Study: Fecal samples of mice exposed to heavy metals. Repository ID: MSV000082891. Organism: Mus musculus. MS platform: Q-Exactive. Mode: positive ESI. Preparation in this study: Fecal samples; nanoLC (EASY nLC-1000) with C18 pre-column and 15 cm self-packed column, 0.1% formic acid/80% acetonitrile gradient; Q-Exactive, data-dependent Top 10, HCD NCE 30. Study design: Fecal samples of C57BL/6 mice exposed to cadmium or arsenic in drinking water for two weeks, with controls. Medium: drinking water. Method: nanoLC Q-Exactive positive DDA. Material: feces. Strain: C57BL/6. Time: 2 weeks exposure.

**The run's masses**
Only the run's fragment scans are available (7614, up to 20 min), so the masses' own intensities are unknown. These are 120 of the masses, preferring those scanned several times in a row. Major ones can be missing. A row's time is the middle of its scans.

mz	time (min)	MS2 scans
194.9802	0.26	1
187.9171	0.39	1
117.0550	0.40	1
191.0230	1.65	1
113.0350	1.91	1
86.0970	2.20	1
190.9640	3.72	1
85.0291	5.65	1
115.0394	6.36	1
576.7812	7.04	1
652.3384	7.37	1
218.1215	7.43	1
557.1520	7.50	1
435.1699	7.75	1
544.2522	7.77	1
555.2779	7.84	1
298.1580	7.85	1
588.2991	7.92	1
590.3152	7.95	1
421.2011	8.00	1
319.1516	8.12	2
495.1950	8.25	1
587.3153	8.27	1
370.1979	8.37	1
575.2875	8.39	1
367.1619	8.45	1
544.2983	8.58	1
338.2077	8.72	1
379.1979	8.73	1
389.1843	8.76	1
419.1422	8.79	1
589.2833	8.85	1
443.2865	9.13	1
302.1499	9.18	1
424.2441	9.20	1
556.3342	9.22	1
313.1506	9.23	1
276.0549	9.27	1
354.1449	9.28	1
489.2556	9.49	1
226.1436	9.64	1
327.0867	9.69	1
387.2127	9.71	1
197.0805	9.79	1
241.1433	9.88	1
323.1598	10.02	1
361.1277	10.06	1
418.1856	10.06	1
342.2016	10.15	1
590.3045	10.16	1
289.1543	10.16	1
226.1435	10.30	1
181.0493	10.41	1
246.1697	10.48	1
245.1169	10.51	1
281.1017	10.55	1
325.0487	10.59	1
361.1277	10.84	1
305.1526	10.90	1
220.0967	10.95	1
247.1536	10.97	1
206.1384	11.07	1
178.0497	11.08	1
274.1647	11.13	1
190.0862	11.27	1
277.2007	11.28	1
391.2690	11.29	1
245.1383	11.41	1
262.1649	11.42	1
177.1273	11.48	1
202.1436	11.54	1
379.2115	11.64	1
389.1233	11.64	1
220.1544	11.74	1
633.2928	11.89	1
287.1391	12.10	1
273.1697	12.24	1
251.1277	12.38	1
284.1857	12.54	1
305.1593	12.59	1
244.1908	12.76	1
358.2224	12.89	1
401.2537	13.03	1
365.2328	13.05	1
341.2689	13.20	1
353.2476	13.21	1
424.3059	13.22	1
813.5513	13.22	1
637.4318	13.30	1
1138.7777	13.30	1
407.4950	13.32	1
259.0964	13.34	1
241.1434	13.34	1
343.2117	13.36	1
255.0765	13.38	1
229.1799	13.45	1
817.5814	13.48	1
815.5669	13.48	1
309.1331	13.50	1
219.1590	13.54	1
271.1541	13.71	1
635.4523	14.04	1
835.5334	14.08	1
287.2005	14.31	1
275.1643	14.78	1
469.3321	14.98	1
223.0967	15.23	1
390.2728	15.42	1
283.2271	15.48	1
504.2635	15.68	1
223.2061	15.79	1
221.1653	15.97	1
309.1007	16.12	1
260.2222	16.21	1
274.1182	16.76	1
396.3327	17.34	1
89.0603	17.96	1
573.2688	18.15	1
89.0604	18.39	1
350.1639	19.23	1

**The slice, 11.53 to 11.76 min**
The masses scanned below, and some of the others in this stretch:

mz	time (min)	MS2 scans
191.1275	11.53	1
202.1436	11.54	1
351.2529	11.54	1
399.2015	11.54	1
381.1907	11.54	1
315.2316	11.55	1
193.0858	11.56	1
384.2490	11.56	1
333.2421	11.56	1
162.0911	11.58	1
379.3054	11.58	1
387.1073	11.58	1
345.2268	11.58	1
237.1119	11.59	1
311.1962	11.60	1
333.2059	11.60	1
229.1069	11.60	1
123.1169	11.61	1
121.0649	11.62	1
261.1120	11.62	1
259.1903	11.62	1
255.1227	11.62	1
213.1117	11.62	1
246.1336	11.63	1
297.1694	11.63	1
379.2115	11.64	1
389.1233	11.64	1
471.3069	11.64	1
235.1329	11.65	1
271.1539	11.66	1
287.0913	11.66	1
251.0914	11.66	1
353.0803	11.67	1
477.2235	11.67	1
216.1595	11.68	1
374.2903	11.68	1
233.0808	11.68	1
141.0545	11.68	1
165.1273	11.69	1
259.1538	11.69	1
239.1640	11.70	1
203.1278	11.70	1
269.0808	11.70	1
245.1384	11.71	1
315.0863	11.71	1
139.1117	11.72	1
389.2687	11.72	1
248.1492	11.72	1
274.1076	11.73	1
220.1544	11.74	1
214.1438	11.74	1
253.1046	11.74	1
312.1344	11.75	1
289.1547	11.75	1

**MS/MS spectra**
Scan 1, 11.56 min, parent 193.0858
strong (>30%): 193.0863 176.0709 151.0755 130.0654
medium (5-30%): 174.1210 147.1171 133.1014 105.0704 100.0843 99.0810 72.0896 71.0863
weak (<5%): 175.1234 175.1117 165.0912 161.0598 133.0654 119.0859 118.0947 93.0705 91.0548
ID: C11H13O3+; most likely C11H12O3 as [M+H]+. No structure assigned.

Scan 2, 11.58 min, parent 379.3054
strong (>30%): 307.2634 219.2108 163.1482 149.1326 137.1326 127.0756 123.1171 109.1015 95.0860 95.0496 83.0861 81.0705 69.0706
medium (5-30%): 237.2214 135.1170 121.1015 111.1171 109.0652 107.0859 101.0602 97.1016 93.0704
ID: Ion formula C20H43O6+; adduct and structure open. Another ion of the same compound would help confirm this. (p = 0.95).
Peaks:
69.0706 = C5H9+
81.0705 = C6H9+
83.0861 = C6H11+
93.0704 = C7H9+
95.0496 = C6H7O+
95.0860 = C7H11+
97.1016 = C7H13+
101.0602 = C5H9O2+
107.0859 = C8H11+
109.0652 = C7H9O+
109.1015 = C8H13+
111.1171 = C8H15+
121.1015 = C9H13+
123.1171 = C9H15+
127.0756 = C7H11O2+
135.1170 = C10H15+
137.1326 = C10H17+
149.1326 = C11H17+
163.1482 = C12H19+
307.2634 = C20H35O2+

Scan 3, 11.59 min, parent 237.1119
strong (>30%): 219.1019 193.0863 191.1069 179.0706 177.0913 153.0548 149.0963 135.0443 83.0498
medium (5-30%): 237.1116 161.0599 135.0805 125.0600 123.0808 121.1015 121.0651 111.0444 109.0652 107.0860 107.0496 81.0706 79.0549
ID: Ion formula C13H17O4+; adduct and structure open. (p = 1.00).
Peaks:
79.0549 = C6H7+
81.0706 = C6H9+
83.0498 = C5H7O+
107.0496 = C7H7O+
107.0860 = C8H11+
109.0652 = C7H9O+
111.0444 = C6H7O2+
121.0651 = C8H9O+
121.1015 = C9H13+
123.0808 = C8H11O+
125.0600 = C7H9O2+
135.0443 = C8H7O2+
135.0805 = C9H11O+
149.0963 = C10H13O+ (loss of C3H4O3)
153.0548 = C8H9O3+ (loss of C5H8O)
161.0599 = C10H9O2+ (loss of C3H8O2)
177.0913 = C11H13O2+ (loss of C2H4O2)
179.0706 = C10H11O3+ (loss of C3H6O)
191.1069 = C12H15O2+ (loss of CH2O2)
193.0863 = C11H13O3+ (loss of C2H4O)
219.1019 = C13H15O3+ (loss of H2O)
237.1116 = C13H17O4+ precursor

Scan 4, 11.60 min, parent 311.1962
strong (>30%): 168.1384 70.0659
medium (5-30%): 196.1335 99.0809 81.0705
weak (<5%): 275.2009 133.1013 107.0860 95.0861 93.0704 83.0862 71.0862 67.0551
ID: C16H27N2O4+; most likely C16H26N2O4 as [M+H]+. No structure assigned. (p = 0.96). Likely class: Carboxylic acids and derivatives.
Peaks:
70.0659 = C4H8N+
71.0862 = C5H11+
81.0705 = C6H9+
95.0861 = C7H11+
99.0809 = C6H11O+
168.1384 = C10H18NO+
196.1335 = C11H18NO2+
Structure candidates for C16H26N2O4 [M+H]+, most likely first:
CCCCCC(=O)N1CCCC1C(=O)N1CCCC1C(=O)O (in silico), p=0.16
something else, p=0.84

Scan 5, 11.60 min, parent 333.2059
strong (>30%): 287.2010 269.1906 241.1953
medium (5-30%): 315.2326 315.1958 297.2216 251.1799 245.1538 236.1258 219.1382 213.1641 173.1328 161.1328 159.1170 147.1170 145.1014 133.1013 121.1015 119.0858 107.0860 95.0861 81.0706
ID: Ion formula C20H29O4+; adduct and structure open. (p = 1.00).
Peaks:
81.0706 = C6H9+
95.0861 = C7H11+
107.0860 = C8H11+
119.0858 = C9H11+
121.1015 = C9H13+
133.1013 = C10H13+
145.1014 = C11H13+
147.1170 = C11H15+
159.1170 = C12H15+
161.1328 = C12H17+
173.1328 = C13H17+
213.1641 = C16H21+
219.1382 = C14H19O2+
241.1953 = C18H25+ (loss of C2H4O4)
245.1538 = C16H21O2+ (loss of C4H8O2)
251.1799 = C19H23+
269.1906 = C19H25O+ (loss of CH2O2 + H2O)
287.2010 = C19H27O2+ (loss of CH2O2)
315.1958 = C20H27O3+ (loss of H2O)

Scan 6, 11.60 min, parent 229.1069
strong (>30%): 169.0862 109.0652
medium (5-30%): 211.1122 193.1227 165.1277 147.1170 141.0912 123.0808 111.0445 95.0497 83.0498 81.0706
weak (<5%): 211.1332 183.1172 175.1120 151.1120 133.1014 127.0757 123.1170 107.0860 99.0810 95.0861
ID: C11H17O5+; most likely C11H16O5 as [M+H]+. No structure assigned. (p = 0.90).
Peaks:
81.0706 = C6H9+
83.0498 = C5H7O+
95.0497 = C6H7O+
95.0861 = C7H11+
99.0810 = C6H11O+
107.0860 = C8H11+
109.0652 = C7H9O+
111.0445 = C6H7O2+
123.0808 = C8H11O+
123.1170 = C9H15+
127.0757 = C7H11O2+
133.1014 = C10H13+ (loss of CH4O5)
141.0912 = C8H13O2+ (loss of C3H4O3)
169.0862 = C9H13O3+ (loss of C2H4O2)

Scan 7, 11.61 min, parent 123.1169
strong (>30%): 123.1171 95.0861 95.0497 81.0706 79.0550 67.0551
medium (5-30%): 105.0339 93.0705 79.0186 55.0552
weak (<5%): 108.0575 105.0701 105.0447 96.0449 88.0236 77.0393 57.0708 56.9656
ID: Ion formula C9H15+; adduct and structure open. (p = 1.00).
Peaks:
55.0552 = C4H7+ (loss of C5H8)
57.0708 = C4H9+ (loss of C5H6)
67.0551 = C5H7+ (loss of C4H8)
79.0550 = C6H7+ (loss of C3H8)
81.0706 = C6H9+ (loss of C3H6)
93.0705 = C7H9+ (loss of C2H6)
95.0861 = C7H11+ (loss of C2H4)
123.1171 = C9H15+ precursor

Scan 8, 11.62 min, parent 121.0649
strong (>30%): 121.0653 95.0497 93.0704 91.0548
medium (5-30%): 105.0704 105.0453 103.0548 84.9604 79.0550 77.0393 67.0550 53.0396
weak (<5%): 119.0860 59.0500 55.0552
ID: Ion formula C8H9O+; adduct and structure open. (p = 1.00).
Peaks:
53.0396 = C4H5+ (loss of C4H4O)
67.0550 = C5H7+ (loss of C3H2O)
77.0393 = C6H5+ (loss of C2H4O)
79.0550 = C6H7+ (loss of C2H2O)
91.0548 = C7H7+ (loss of CH2O)
93.0704 = C7H9+ (loss of CO)
95.0497 = C6H7O+ (loss of C2H2)
103.0548 = C8H7+ (loss of H2O)
121.0653 = C8H9O+ precursor

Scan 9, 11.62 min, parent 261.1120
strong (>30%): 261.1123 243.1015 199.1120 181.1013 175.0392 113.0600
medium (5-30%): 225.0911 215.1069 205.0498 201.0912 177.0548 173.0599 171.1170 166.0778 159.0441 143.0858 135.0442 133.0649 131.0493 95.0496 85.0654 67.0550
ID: Ion formula C15H17O4+; adduct and structure open. (p = 1.00).
Peaks:
67.0550 = C5H7+
85.0654 = C5H9O+
95.0496 = C6H7O+
113.0600 = C6H9O2+
131.0493 = C9H7O+
133.0649 = C9H9O+
135.0442 = C8H7O2+
143.0858 = C11H11+
159.0441 = C10H7O2+
166.0778 = C13H10+•
171.1170 = C13H15+ (loss of C2H2O4)
173.0599 = C11H9O2+ (loss of C4H8O2)
175.0392 = C10H7O3+ (loss of C5H10O)
177.0548 = C10H9O3+ (loss of C5H8O)
181.1013 = C14H13+ (loss of CH4O4)
199.1120 = C14H15O+ (loss of CH2O3)
201.0912 = C13H13O2+ (loss of C2H4O2)
205.0498 = C11H9O4+ (loss of C4H8)
215.1069 = C14H15O2+ (loss of CH2O2)
225.0911 = C15H13O2+ (loss of 2 H2O)
243.1015 = C15H15O3+ (loss of H2O)
261.1123 = C15H17O4+ precursor

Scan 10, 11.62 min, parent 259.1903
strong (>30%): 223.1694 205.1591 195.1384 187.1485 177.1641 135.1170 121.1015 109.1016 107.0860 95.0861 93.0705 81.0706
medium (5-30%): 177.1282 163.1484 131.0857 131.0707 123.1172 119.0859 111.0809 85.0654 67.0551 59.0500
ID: C14H27O4+; most likely C14H26O4 as [M+H]+. No structure assigned. (p = 0.89).
Peaks:
59.0500 = C3H7O+
67.0551 = C5H7+
81.0706 = C6H9+
85.0654 = C5H9O+
93.0705 = C7H9+
95.0861 = C7H11+
107.0860 = C8H11+
109.1016 = C8H13+
111.0809 = C7H11O+
119.0859 = C9H11+
121.1015 = C9H13+
123.1172 = C9H15+
131.0707 = C6H11O3+
131.0857 = C10H11+
135.1170 = C10H15+
163.1484 = C12H19+
177.1282 = C12H17O+
177.1641 = C13H21+
187.1485 = C14H19+
195.1384 = C12H19O2+
205.1591 = C14H21O+ (loss of 3 H2O)
223.1694 = C14H23O2+ (loss of 2 H2O)

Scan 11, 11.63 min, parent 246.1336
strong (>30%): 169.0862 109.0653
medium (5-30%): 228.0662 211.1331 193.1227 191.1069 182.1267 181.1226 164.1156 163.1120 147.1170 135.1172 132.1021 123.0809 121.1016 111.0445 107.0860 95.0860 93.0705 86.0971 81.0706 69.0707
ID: Comes out with scan 6, and together they fit one molecule, C11H16O5, as [M+H]+ there and [M+NH4]+ here. The ion is then C11H20NO5+.
Peaks:
69.0707 = C5H9+
81.0706 = C6H9+
93.0705 = C7H9+
95.0860 = C7H11+
107.0860 = C8H11+
109.0653 = C7H9O+
111.0445 = C6H7O2+
121.1016 = C9H13+
123.0809 = C8H11O+
135.1172 = C10H15+
169.0862 = C9H13O3+ (loss of C2H7NO2)

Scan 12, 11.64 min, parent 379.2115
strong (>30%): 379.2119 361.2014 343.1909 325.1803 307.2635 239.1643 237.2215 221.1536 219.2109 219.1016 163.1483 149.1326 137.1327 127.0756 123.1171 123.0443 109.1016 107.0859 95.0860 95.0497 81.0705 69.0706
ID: Formula C21H30O6 ([M+H]+), rings plus double bonds: 7. No structure assigned.
Peaks:
69.0706 = C5H9+
81.0705 = C6H9+
95.0497 = C6H7O+
95.0860 = C7H11+
107.0859 = C8H11+
109.1016 = C8H13+
123.0443 = C7H7O2+
123.1171 = C9H15+
127.0756 = C7H11O2+
137.1327 = C10H17+
149.1326 = C11H17+
163.1483 = C12H19+
219.1016 = C13H15O3+
219.2109 = C16H27+
221.1536 = C14H21O2+
239.1643 = C14H23O3+
325.1803 = C21H25O3+ (loss of 3 H2O)
343.1909 = C21H27O4+ (loss of 2 H2O)
361.2014 = C21H29O5+ (loss of H2O)
379.2119 = C21H31O6+ precursor

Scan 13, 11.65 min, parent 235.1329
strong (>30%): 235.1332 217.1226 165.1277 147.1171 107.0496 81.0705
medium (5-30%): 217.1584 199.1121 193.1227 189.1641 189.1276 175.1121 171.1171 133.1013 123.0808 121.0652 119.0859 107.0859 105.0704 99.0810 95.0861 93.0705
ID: Ion formula C14H19O3+; adduct and structure open. (p = 1.00).
Peaks:
81.0705 = C6H9+
93.0705 = C7H9+
95.0861 = C7H11+
99.0810 = C6H11O+
105.0704 = C8H9+
107.0496 = C7H7O+
107.0859 = C8H11+
119.0859 = C9H11+
121.0652 = C8H9O+
123.0808 = C8H11O+
133.1013 = C10H13+
147.1171 = C11H15+ (loss of C3H4O3)
165.1277 = C11H17O+ (loss of C3H2O2)
171.1171 = C13H15+ (loss of CH2O2 + H2O)
175.1121 = C12H15O+ (loss of C2H4O2)
189.1276 = C13H17O+ (loss of CH2O2)
193.1227 = C12H17O2+ (loss of C2H2O)
199.1121 = C14H15O+ (loss of 2 H2O)
217.1226 = C14H17O2+ (loss of H2O)
235.1332 = C14H19O3+ precursor

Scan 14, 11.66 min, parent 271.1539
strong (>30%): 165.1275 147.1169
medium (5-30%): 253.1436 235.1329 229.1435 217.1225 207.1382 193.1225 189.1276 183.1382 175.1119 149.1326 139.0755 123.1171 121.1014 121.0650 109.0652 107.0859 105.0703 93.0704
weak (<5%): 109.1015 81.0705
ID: C14H23O5+; most likely C14H22O5 as [M+H]+. No structure assigned. (p = 0.92).
Peaks:
81.0705 = C6H9+
93.0704 = C7H9+
105.0703 = C8H9+
107.0859 = C8H11+
109.0652 = C7H9O+
109.1015 = C8H13+
121.0650 = C8H9O+
121.1014 = C9H13+
123.1171 = C9H15+
139.0755 = C8H11O2+
147.1169 = C11H15+
149.1326 = C11H17+
165.1275 = C11H17O+
175.1119 = C12H15O+
183.1382 = C11H19O2+ (loss of C3H4O3)
189.1276 = C13H17O+
193.1225 = C12H17O2+ (loss of C2H6O3)
207.1382 = C13H19O2+ (loss of CH2O2 + H2O)
217.1225 = C14H17O2+ (loss of 3 H2O)
229.1435 = C12H21O4+ (loss of C2H2O)
235.1329 = C14H19O3+ (loss of 2 H2O)
253.1436 = C14H21O4+ (loss of H2O)

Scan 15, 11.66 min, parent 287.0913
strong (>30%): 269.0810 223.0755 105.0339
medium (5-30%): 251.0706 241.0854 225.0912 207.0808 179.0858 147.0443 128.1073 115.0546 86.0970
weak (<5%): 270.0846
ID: C16H15O5+; most likely C16H14O5 as [M+H]+. No structure assigned. (p = 0.85).
Peaks:
105.0339 = C7H5O+
115.0546 = C9H7+
147.0443 = C9H7O2+
179.0858 = C14H11+
207.0808 = C15H11O+ (loss of CH4O4)
223.0755 = C15H11O2+ (loss of CH2O2 + H2O)
225.0912 = C15H13O2+ (loss of CH2O3)
251.0706 = C16H11O3+ (loss of 2 H2O)
269.0810 = C16H13O4+ (loss of H2O)

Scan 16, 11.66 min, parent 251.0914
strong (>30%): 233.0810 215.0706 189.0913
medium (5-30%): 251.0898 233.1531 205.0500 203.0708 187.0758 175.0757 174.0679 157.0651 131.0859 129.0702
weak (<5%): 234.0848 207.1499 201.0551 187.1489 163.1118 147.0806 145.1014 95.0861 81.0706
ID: C13H15O5+; most likely C13H14O5 as [M+H]+. No structure assigned. (p = 0.97).
Peaks:
129.0702 = C10H9+
131.0859 = C10H11+
147.0806 = C10H11O+
157.0651 = C11H9O+ (loss of C2H6O4)
174.0679 = C11H10O2+•
175.0757 = C11H11O2+ (loss of C2H4O3)
187.0758 = C12H11O2+ (loss of CH2O2 + H2O)
189.0913 = C12H13O2+ (loss of CH2O3)
201.0551 = C12H9O3+
203.0708 = C12H11O3+ (loss of CH4O2)
205.0500 = C11H9O4+ (loss of C2H6O)
215.0706 = C13H11O3+ (loss of 2 H2O)
233.0810 = C13H13O4+ (loss of H2O)
251.0898 = C13H15O5+ precursor

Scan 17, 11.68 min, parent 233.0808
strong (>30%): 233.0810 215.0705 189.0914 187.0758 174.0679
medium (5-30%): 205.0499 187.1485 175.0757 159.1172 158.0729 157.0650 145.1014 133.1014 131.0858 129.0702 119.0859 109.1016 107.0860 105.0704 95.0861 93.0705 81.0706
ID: Elutes with scan 16, and the two masses fit one molecule, C13H14O5, as [M+H]+ there and [M+H-H2O]+ here. The ion is then C13H13O4+.
Peaks:
81.0706 = C6H9+
93.0705 = C7H9+
105.0704 = C8H9+
119.0859 = C9H11+
129.0702 = C10H9+
131.0858 = C10H11+
133.1014 = C10H13+ (loss of C3O4)
145.1014 = C11H13+ (loss of C2O4)
157.0650 = C11H9O+ (loss of C2H4O3)
174.0679 = C11H10O2+•
175.0757 = C11H11O2+ (loss of C2H2O2)
187.0758 = C12H11O2+ (loss of CH2O2)
189.0914 = C12H13O2+ (loss of CO2)
205.0499 = C11H9O4+ (loss of C2H4)
215.0705 = C13H11O3+ (loss of H2O)
233.0810 = C13H13O4+ precursor

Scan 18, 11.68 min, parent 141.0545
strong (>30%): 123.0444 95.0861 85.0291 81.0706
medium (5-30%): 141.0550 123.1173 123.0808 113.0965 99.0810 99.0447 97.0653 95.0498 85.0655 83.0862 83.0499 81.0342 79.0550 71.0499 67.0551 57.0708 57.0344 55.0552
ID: Ion formula C7H9O3+; adduct and structure open. (p = 1.00).
Peaks:
55.0552 = C4H7+ (loss of C3H2O3)
57.0344 = C3H5O+ (loss of C4H4O2)
57.0708 = C4H9+ (loss of C3O3)
67.0551 = C5H7+ (loss of C2H2O3)
71.0499 = C4H7O+ (loss of C3H2O2)
79.0550 = C6H7+ (loss of CH2O3)
81.0342 = C5H5O+ (loss of C2H4O2)
83.0499 = C5H7O+ (loss of C2H2O2)
85.0291 = C4H5O2+ (loss of C3H4O)
85.0655 = C5H9O+ (loss of C2O2)
95.0498 = C6H7O+ (loss of CH2O2)
97.0653 = C6H9O+ (loss of CO2)
99.0447 = C5H7O2+ (loss of C2H2O)
123.0444 = C7H7O2+ (loss of H2O)
141.0550 = C7H9O3+ precursor

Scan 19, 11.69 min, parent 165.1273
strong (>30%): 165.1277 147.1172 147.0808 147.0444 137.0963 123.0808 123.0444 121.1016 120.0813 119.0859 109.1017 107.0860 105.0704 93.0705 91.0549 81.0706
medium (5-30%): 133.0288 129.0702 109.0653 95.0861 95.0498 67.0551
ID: Precursor ion composition C11H17O+; no structure assigned.
Peaks:
67.0551 = C5H7+ (loss of C6H10O)
81.0706 = C6H9+ (loss of C5H8O)
91.0549 = C7H7+ (loss of C4H10O)
93.0705 = C7H9+ (loss of C4H8O)
95.0498 = C6H7O+ (loss of C5H10)
95.0861 = C7H11+ (loss of C4H6O)
105.0704 = C8H9+ (loss of C3H8O)
107.0860 = C8H11+ (loss of C3H6O)
109.0653 = C7H9O+ (loss of C4H8)
109.1017 = C8H13+ (loss of C3H4O)
119.0859 = C9H11+ (loss of C2H6O)
121.1016 = C9H13+ (loss of C2H4O)
123.0808 = C8H11O+ (loss of C3H6)
137.0963 = C9H13O+ (loss of C2H4)
147.1172 = C11H15+ (loss of H2O)
165.1277 = C11H17O+ precursor

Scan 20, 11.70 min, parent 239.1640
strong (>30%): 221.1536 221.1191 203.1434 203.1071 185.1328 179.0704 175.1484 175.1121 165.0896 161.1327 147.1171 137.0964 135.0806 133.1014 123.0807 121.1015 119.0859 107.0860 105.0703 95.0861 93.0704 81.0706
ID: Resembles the [M+H-H2O]+ spectrum of 5-hydroxyculmorin (CC1(C)C(O)CCC2(C)C3C(O)CC2(C)C(O)C31, m/z 237.1849); the precursor differs by +O -CH2. Ion formula C14H23O3+. Treat the relationship as a lead only.
Peaks:
81.0706 = C6H9+
93.0704 = C7H9+
95.0861 = C7H11+
105.0703 = C8H9+
107.0860 = C8H11+
119.0859 = C9H11+
121.1015 = C9H13+
123.0807 = C8H11O+
133.1014 = C10H13+
135.0806 = C9H11O+
137.0964 = C9H13O+
147.1171 = C11H15+ (loss of C3H8O3)
161.1327 = C12H17+ (loss of C2H6O3)
175.1121 = C12H15O+
175.1484 = C13H19+ (loss of CH2O2 + H2O)
203.1434 = C14H19O+ (loss of 2 H2O)
221.1536 = C14H21O2+ (loss of H2O)

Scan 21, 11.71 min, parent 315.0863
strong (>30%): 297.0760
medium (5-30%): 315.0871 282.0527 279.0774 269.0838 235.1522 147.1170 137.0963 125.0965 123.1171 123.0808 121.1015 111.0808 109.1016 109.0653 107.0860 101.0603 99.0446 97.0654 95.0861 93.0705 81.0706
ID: C17H15O6+; most likely C17H14O6 as [M+H]+. No structure assigned. (p = 0.85).
Peaks:
81.0706 = C6H9+
93.0705 = C7H9+
97.0654 = C6H9O+
99.0446 = C5H7O2+
101.0603 = C5H9O2+
109.0653 = C7H9O+
282.0527 = C16H10O5+•
297.0760 = C17H13O5+ (loss of H2O)
315.0871 = C17H15O6+ precursor

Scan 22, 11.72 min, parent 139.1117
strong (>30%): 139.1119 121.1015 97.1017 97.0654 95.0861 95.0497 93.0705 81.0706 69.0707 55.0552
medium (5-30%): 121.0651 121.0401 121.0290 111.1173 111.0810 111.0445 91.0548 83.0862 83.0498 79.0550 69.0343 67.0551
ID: Ion formula C9H15O+; adduct and structure open. (p = 1.00).
Peaks:
55.0552 = C4H7+ (loss of C5H8O)
67.0551 = C5H7+ (loss of C4H8O)
69.0343 = C4H5O+ (loss of C5H10)
69.0707 = C5H9+ (loss of C4H6O)
79.0550 = C6H7+ (loss of C3H8O)
81.0706 = C6H9+ (loss of C3H6O)
83.0498 = C5H7O+ (loss of C4H8)
83.0862 = C6H11+ (loss of C3H4O)
91.0548 = C7H7+
93.0705 = C7H9+ (loss of C2H6O)
95.0497 = C6H7O+ (loss of C3H8)
95.0861 = C7H11+ (loss of C2H4O)
97.0654 = C6H9O+ (loss of C3H6)
97.1017 = C7H13+ (loss of C2H2O)
111.0810 = C7H11O+ (loss of C2H4)
111.1173 = C8H15+ (loss of CO)
121.1015 = C9H13+ (loss of H2O)
139.1119 = C9H15O+ precursor

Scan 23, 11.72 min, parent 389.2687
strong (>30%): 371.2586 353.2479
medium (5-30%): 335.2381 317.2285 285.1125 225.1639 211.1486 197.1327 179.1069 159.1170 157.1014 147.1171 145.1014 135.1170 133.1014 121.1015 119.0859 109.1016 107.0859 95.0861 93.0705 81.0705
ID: Ion formula C24H37O4+; adduct and structure open. (p = 1.00). Likely class: Steroids and steroid derivatives.
Peaks:
81.0705 = C6H9+
93.0705 = C7H9+
95.0861 = C7H11+
107.0859 = C8H11+
109.1016 = C8H13+
119.0859 = C9H11+
121.1015 = C9H13+
133.1014 = C10H13+
135.1170 = C10H15+
145.1014 = C11H13+
147.1171 = C11H15+
157.1014 = C12H13+
159.1170 = C12H15+
179.1069 = C11H15O2+
197.1327 = C15H17+
211.1486 = C16H19+
225.1639 = C17H21+
317.2285 = C24H29+
335.2381 = C24H31O+ (loss of 3 H2O)
353.2479 = C24H33O2+ (loss of 2 H2O)
371.2586 = C24H35O3+ (loss of H2O)

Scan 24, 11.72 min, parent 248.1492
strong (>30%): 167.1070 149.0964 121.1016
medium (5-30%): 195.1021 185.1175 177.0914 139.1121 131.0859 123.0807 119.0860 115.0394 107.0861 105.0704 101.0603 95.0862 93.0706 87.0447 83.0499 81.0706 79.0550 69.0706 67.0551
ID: C11H22NO5+; most likely C11H18O5 as [M+NH4]+. No structure assigned. (p = 0.98).
Peaks:
67.0551 = C5H7+
69.0706 = C5H9+
79.0550 = C6H7+
81.0706 = C6H9+
83.0499 = C5H7O+
87.0447 = C4H7O2+
93.0706 = C7H9+
95.0862 = C7H11+
101.0603 = C5H9O2+
105.0704 = C8H9+
107.0861 = C8H11+
115.0394 = C5H7O3+
119.0860 = C9H11+
121.1016 = C9H13+
123.0807 = C8H11O+
131.0859 = C10H11+
139.1121 = C9H15O+
149.0964 = C10H13O+
167.1070 = C10H15O2+
177.0914 = C11H13O2+
185.1175 = C10H17O3+ (loss of CH5NO2)
195.1021 = C11H15O3+ (loss of 2 H2O + NH3)

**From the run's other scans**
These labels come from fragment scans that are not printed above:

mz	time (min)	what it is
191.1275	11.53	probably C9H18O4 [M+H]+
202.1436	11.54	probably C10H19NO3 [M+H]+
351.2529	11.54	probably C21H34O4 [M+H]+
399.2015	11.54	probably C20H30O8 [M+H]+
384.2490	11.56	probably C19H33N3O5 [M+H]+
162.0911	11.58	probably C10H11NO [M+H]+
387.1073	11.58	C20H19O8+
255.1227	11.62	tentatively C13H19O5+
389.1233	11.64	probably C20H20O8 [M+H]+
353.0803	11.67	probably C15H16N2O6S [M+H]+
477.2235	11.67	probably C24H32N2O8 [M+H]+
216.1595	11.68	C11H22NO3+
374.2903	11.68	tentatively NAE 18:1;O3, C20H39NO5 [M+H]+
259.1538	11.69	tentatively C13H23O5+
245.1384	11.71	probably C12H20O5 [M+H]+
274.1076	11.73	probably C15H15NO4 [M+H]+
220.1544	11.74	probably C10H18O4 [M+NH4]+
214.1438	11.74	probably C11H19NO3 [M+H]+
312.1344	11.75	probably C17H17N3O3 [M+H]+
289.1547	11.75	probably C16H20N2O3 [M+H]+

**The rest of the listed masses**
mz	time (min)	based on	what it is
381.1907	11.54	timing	probably [M+H-H2O]+ of the molecule that gives 399.2015 (C20H30O8)
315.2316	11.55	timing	probably [M+H-2H2O]+ of the molecule that gives 351.2529 (C21H34O4)
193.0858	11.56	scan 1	probably C11H12O3 [M+H]+
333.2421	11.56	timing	probably [M+H-H2O]+ of the molecule that gives 351.2529 (C21H34O4)
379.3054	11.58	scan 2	probably C20H43O6+
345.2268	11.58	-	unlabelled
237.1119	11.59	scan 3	C13H17O4+
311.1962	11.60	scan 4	probably C16H26N2O4 [M+H]+
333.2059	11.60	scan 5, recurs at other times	C20H29O4+ (perhaps background, or a peak's tail)
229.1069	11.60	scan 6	probably C11H16O5 [M+H]+
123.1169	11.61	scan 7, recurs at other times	C9H15+ (perhaps background, or a peak's tail)
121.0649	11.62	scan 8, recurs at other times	C8H9O+ (perhaps background, or a peak's tail)
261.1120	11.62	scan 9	C15H17O4+
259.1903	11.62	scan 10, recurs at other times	probably C14H26O4 [M+H]+ (perhaps background, or a peak's tail)
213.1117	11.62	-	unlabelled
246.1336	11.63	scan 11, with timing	probably [M+NH4]+ of the molecule that gives 229.1069 (C11H16O5)
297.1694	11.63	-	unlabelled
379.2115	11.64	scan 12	probably C21H30O6 [M+H]+
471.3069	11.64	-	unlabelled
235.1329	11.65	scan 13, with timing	probably [M+H-2H2O]+ of the molecule that gives 271.1539 (C14H22O5)
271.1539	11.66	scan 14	probably C14H22O5 [M+H]+
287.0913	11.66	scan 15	probably C16H14O5 [M+H]+
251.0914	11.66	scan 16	probably C13H14O5 [M+H]+
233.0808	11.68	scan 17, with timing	probably [M+H-H2O]+ of the molecule that gives 251.0914 (C13H14O5)
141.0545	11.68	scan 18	C7H9O3+
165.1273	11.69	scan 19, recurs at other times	C11H17O+ (perhaps background, or a peak's tail)
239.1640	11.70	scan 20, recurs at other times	C14H23O3+ (perhaps background, or a peak's tail)
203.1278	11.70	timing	probably [M+H]+ of the molecule that gives 220.1544 (C10H18O4)
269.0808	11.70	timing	probably [M+H-H2O]+ of the molecule that gives 287.0913 (C16H14O5)
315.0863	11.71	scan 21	probably C17H14O6 [M+H]+
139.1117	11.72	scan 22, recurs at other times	C9H15O+ (perhaps background, or a peak's tail)
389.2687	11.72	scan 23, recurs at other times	C24H37O4+ (perhaps background, or a peak's tail)
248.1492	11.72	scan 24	probably C11H18O5 [M+NH4]+
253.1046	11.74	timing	probably [M+Na]+ of the molecule that gives 248.1492 (C11H18O5)

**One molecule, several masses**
- At 11.54 min, 3 masses probably come from one molecule, C21H34O4: 351.2529 [M+H]+, 333.2421 [M+H-H2O]+ and 315.2316 [M+H-2H2O]+.
- At 11.54 min, 2 masses probably come from one molecule, C20H30O8: 399.2015 [M+H]+ and 381.1907 [M+H-H2O]+.
- At 11.60 min, 2 masses probably come from one molecule, C11H16O5: 229.1069 [M+H]+ and 246.1336 [M+NH4]+.
- At 11.66 min, 2 masses probably come from one molecule, C14H22O5: 271.1539 [M+H]+ and 235.1329 [M+H-2H2O]+.
- At 11.66 min, 2 masses probably come from one molecule, C16H14O5: 287.0913 [M+H]+ and 269.0808 [M+H-H2O]+.
- At 11.66 min, 2 masses probably come from one molecule, C13H14O5: 251.0914 [M+H]+ and 233.0808 [M+H-H2O]+.
- At 11.72 min, 2 masses probably come from one molecule, C11H18O5: 248.1492 [M+NH4]+ and 253.1046 [M+Na]+.
- At 11.74 min, 2 masses probably come from one molecule, C10H18O4: 220.1544 [M+NH4]+ and 203.1278 [M+H]+.